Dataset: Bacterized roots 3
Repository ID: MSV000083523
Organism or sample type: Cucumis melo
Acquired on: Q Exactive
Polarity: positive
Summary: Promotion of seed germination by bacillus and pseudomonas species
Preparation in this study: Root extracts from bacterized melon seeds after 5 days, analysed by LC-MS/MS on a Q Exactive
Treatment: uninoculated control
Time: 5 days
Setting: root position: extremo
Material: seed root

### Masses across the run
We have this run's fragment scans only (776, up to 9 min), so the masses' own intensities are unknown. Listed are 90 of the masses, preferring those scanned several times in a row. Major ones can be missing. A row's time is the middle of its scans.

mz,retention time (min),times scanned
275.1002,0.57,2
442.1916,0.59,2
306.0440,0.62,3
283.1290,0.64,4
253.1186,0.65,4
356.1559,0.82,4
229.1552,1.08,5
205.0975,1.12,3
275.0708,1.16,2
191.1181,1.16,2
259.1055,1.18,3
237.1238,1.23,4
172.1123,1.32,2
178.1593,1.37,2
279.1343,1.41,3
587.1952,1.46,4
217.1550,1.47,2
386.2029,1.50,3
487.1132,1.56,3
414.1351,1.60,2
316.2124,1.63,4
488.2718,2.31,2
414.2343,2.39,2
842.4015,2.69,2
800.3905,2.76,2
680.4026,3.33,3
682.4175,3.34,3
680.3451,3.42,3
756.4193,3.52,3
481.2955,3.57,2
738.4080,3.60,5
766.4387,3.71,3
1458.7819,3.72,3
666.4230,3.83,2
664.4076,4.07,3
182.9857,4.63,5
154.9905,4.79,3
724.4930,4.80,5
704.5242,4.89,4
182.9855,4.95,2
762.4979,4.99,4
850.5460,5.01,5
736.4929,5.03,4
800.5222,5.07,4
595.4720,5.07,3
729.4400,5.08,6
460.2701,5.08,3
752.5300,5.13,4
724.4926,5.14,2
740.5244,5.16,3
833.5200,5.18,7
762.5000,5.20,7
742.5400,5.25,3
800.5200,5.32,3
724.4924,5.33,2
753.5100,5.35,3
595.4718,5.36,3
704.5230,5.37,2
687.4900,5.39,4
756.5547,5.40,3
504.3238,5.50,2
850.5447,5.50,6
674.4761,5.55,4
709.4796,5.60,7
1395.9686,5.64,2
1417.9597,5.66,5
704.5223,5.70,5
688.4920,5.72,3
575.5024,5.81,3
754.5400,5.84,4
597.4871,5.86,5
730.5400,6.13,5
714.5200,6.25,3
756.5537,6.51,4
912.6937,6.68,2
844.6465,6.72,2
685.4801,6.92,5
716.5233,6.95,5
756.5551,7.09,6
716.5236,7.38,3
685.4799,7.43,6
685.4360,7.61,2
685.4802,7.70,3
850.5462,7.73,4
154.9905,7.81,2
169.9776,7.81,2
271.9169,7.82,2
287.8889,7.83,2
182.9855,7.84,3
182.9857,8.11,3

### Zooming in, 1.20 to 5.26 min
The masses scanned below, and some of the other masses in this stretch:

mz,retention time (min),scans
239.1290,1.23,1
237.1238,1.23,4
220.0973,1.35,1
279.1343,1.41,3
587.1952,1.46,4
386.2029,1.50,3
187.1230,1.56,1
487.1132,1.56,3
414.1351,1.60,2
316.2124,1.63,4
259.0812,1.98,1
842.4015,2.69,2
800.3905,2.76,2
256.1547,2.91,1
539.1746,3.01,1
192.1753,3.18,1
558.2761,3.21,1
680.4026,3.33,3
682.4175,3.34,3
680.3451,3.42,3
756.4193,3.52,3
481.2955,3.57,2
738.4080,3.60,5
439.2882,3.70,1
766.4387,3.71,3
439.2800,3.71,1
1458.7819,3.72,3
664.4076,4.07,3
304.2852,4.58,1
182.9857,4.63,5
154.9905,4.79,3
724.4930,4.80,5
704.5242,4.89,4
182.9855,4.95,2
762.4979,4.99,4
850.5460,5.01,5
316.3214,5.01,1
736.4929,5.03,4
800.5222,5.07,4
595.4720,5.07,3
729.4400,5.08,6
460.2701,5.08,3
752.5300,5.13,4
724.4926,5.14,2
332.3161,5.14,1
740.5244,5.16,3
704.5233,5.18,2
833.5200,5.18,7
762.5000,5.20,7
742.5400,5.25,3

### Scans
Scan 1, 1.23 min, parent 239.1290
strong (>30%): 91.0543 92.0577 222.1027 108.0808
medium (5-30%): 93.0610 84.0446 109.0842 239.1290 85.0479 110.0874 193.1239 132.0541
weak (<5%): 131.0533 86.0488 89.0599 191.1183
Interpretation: Mass differences fit NH3 to 222.1027, C5H7NO3 to 110.0874. Small ions: 108.0808 C7H10N+, 91.0543 C7H7+. Commonly read as 91.0543 (benzyl or tropylium), though other structures fit. No formula scored well. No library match.

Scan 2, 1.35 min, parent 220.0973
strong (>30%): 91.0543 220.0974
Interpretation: Composition C12H14NO3+; not identified further. Estimated probability 0.92.
Annotated peaks:
220.0974 C12H14NO3+ (precursor)
91.0543 C7H7+

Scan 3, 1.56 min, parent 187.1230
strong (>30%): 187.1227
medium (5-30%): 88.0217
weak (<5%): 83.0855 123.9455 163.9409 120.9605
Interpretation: Ion formula probably C12H15N2+.

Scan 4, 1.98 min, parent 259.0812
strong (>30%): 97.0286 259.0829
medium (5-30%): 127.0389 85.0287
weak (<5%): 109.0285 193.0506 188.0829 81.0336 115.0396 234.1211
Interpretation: Composition C11H15O7+; not identified further. Estimated probability 1.00.
Annotated peaks:
259.0829 C11H15O7+ (precursor)
127.0389 C6H7O3+
109.0285 C6H5O2+
97.0286 C5H5O2+
85.0287 C4H5O2+
Structure candidates, most likely first:
Ranunculin, O=C1C=CC(COC2OC(CO)C(O)C(O)C2O)O1 as [M+H-H2O]+, p=0.19
O=CCC1OCC2OC3OC(CC=O)OC3C2O1 as [M+H]+, p=0.09
Protoanemonin hydrate glucoside, CC1(OC2OC(CO)C(O)C(O)C2O)C=CC(=O)O1 as [M+H-H2O]+, p=0.03
none of these, p=0.69

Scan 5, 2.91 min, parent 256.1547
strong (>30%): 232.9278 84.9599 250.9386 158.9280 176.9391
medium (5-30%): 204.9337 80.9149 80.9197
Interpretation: Likely inorganic or metal-containing ion. Estimated probability 0.80.

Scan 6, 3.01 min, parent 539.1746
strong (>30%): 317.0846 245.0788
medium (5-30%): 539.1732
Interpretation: C23H32NaO13+; most likely C23H32O13 as [M+Na]+. No structure assigned. Estimated probability 1.00.
Annotated peaks:
539.1732 C23H32NaO13+ (precursor)
317.0846 C11H18NaO9+
245.0788 C12H14NaO4+

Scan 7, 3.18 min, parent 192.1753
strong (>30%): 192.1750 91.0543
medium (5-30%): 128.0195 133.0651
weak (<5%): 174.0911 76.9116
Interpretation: Composition C13H22N+; not identified further. Estimated probability 1.00. Class: Benzene and substituted derivatives.
Annotated peaks:
192.1750 C13H22N+ (precursor)
91.0543 C7H7+

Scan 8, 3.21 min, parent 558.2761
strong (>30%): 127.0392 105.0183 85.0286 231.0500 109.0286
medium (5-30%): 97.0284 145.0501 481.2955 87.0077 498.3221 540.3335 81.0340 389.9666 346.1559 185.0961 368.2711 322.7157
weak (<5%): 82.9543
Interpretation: C23H44NO14+; most likely C23H40O14 as [M+NH4]+. No structure assigned. Estimated probability 0.96.
Annotated peaks:
231.0500 C9H11O7+
185.0961 C13H13O+
145.0501 C6H9O4+
127.0392 C6H7O3+
109.0286 C6H5O2+
105.0183 C3H5O4+
97.0284 C5H5O2+
87.0077 C3H3O3+
85.0286 C4H5O2+
81.0340 C5H5O+

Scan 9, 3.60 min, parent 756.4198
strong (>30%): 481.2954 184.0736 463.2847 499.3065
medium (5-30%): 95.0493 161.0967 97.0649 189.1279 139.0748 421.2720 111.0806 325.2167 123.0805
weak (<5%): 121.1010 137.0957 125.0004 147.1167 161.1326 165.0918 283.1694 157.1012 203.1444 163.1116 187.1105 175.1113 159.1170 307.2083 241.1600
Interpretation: Precursor ion composition C38H62NO14+; no structure assigned.
Annotated peaks:
499.3065 C30H43O6+
325.2167 C22H29O2+
283.1694 C19H23O2+
189.1279 C13H17O+
165.0918 C10H13O2+
163.1116 C11H15O+
161.1326 C12H17+
161.0967 C11H13O+
157.1012 C12H13+
147.1167 C11H15+
139.0748 C8H11O2+
137.0957 C9H13O+
123.0805 C8H11O+
121.1010 C9H13+
111.0806 C7H11O+
97.0649 C6H9O+
95.0493 C6H7O+

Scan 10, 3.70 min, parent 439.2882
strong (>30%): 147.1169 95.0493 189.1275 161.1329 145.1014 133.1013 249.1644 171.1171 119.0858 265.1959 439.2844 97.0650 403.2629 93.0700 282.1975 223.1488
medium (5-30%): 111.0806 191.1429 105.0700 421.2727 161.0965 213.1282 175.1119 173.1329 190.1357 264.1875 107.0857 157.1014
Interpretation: Small ions: 173.1329 C13H17+, 171.1171 C13H15+, 161.1329 C12H17+, 157.1014 C12H13+, 147.1169 C11H15+, 145.1014 C11H13+, 133.1013 C10H13+, 119.0858 C9H11+, 111.0806 C7H11O+, 107.0857 C8H11+, 105.0700 C8H9+, 97.0650 C6H9O+, 95.0493 C6H7O+, 93.0700 C7H9+. No formula scored well. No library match.

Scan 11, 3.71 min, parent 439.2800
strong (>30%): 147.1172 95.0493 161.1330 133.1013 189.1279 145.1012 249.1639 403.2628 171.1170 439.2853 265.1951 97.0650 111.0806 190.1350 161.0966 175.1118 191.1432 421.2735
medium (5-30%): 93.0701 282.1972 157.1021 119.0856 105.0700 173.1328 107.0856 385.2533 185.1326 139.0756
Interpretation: Small ions: 173.1328 C13H17+, 171.1170 C13H15+, 161.1330 C12H17+, 147.1172 C11H15+, 145.1012 C11H13+, 139.0756 C8H11O2+, 133.1013 C10H13+, 119.0856 C9H11+, 111.0806 C7H11O+, 107.0856 C8H11+, 105.0700 C8H9+, 97.0650 C6H9O+, 95.0493 C6H7O+, 93.0701 C7H9+. Ranked ion formulas (unconfirmed): C23H39N2O6+, score 0.08. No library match.

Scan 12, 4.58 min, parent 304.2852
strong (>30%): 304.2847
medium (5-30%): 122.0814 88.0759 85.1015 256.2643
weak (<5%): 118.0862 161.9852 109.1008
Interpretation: Composition C17H38NO3+; not identified further. Estimated probability 0.99.
Annotated peaks:
304.2847 C17H38NO3+ (precursor)
256.2643 C16H34NO+ (CH4O2 lost)
122.0814 C4H12NO3+
118.0862 C5H12NO2+
109.1008 C8H13+
88.0759 C4H10NO+
85.1015 C6H13+

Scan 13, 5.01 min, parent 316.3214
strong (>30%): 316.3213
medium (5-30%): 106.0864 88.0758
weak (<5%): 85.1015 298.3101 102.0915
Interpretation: Composition C19H42NO2+; not identified further. Estimated probability 1.00.
Annotated peaks:
316.3213 C19H42NO2+ (precursor)
85.1015 C6H13+

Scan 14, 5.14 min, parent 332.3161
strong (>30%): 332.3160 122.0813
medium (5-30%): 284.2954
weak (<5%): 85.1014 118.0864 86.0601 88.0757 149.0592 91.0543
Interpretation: Ion formula probably C19H42NO3+. Estimated probability 0.79.
Annotated peaks:
332.3160 C19H42NO3+ (precursor)
284.2954 C18H38NO+ (CH4O2 lost)
122.0813 C4H12NO3+
118.0864 C5H12NO2+
88.0757 C4H10NO+
86.0601 C4H8NO+
85.1014 C6H13+

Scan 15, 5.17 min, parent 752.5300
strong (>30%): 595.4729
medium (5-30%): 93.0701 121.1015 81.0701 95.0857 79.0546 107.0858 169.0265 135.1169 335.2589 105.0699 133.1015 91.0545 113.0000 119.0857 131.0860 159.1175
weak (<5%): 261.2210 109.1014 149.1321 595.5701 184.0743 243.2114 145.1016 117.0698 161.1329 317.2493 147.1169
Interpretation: Small ions: 159.1175 C12H15+, 135.1169 C10H15+, 133.1015 C10H13+, 131.0860 C10H11+, 121.1015 C9H13+, 119.0857 C9H11+, 107.0858 C8H11+, 105.0699 C8H9+, 95.0857 C7H11+, 93.0701 C7H9+, 91.0545 C7H7+, 81.0701 C6H9+, 79.0546 C6H7+. Ranked ion formulas (unconfirmed): C42H74NO10+, score 0.34; C40H75NNaO10+, score 0.08. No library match.

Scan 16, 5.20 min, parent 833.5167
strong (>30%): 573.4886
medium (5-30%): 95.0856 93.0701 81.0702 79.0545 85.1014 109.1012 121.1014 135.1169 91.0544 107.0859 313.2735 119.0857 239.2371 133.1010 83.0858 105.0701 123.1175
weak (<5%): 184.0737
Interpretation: C43H78O13P+; most likely C43H77O13P as [M+H]+. No structure assigned. Estimated probability 0.99. Class: Glycerophospholipids.
Annotated peaks:
573.4886 C37H65O4+
313.2735 C19H37O3+
239.2371 C16H31O+
135.1169 C10H15+
133.1010 C10H13+
123.1175 C9H15+
121.1014 C9H13+
119.0857 C9H11+
109.1012 C8H13+
107.0859 C8H11+
105.0701 C8H9+
95.0856 C7H11+
93.0701 C7H9+
91.0544 C7H7+
85.1014 C6H13+
83.0858 C6H11+
81.0702 C6H9+
79.0545 C6H7+

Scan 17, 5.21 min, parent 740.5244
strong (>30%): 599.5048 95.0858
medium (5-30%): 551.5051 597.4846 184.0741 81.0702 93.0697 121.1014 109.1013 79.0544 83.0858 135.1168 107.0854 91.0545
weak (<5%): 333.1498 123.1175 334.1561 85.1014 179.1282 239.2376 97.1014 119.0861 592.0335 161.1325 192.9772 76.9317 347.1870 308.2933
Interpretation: Formula only (level 4): ion C41H75NO8P+; adduct uncertain.
Annotated peaks:
599.5048 C39H67O4+
597.4846 C32H70O7P+
551.5051 C35H67O4+
333.1498 C22H21O3+
184.0741 C5H15NO4P+
135.1168 C10H15+
121.1014 C9H13+
109.1013 C8H13+
107.0854 C8H11+
95.0858 C7H11+
93.0697 C7H9+
91.0545 C7H7+
83.0858 C6H11+
81.0702 C6H9+
79.0544 C6H7+

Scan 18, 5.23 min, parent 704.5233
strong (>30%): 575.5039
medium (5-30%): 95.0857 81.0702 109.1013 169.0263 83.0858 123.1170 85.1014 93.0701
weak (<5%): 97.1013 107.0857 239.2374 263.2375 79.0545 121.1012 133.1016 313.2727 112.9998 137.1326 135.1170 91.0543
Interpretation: Composition C38H75NO8P+; not identified further. Estimated probability 1.00. Class: Glycerophospholipids.
Annotated peaks:
575.5039 C37H67O4+
169.0263 C4H10O5P+
123.1170 C9H15+
109.1013 C8H13+
97.1013 C7H13+
95.0857 C7H11+
93.0701 C7H9+
85.1014 C6H13+
83.0858 C6H11+
81.0702 C6H9+

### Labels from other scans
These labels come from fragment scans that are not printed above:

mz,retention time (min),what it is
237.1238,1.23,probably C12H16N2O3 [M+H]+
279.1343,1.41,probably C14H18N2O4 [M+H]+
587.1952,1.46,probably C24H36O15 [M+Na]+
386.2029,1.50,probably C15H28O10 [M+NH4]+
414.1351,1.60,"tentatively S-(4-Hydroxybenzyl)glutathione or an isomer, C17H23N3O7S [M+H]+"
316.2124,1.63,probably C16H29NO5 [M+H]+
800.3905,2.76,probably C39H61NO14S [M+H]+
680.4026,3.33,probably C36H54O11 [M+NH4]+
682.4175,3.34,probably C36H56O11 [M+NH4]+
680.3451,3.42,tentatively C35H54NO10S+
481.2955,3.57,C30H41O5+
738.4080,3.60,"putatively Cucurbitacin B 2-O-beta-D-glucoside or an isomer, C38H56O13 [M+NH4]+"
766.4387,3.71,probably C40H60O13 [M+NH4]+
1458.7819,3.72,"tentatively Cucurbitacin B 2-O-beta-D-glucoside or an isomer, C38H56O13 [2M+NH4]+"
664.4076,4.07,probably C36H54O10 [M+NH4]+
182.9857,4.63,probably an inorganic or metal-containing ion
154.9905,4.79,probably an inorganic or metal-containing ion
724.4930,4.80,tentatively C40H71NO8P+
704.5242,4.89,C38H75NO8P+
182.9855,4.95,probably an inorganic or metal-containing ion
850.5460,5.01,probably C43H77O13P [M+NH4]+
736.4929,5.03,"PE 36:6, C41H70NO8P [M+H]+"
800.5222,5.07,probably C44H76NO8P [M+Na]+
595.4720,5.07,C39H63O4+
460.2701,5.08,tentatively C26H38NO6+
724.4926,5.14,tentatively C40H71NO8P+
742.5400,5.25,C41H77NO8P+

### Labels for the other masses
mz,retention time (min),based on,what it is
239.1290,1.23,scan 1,not assigned
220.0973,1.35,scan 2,C12H14NO3+
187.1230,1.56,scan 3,tentatively C12H15N2+
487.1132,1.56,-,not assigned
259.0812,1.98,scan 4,C11H15O7+
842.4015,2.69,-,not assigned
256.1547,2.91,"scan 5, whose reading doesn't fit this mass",not assigned
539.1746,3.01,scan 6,probably C23H32O13 [M+Na]+
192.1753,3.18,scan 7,C13H22N+
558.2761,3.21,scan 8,probably C23H40O14 [M+NH4]+
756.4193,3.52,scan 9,C38H62NO14+
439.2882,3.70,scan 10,not assigned
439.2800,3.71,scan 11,not assigned
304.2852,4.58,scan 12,C17H38NO3+
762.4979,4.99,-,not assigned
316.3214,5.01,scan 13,C19H42NO2+
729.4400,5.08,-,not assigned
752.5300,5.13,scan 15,not assigned
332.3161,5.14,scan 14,tentatively C19H42NO3+
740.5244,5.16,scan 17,C41H75NO8P+
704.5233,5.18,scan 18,C38H75NO8P+
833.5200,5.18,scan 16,probably C43H77O13P [M+H]+
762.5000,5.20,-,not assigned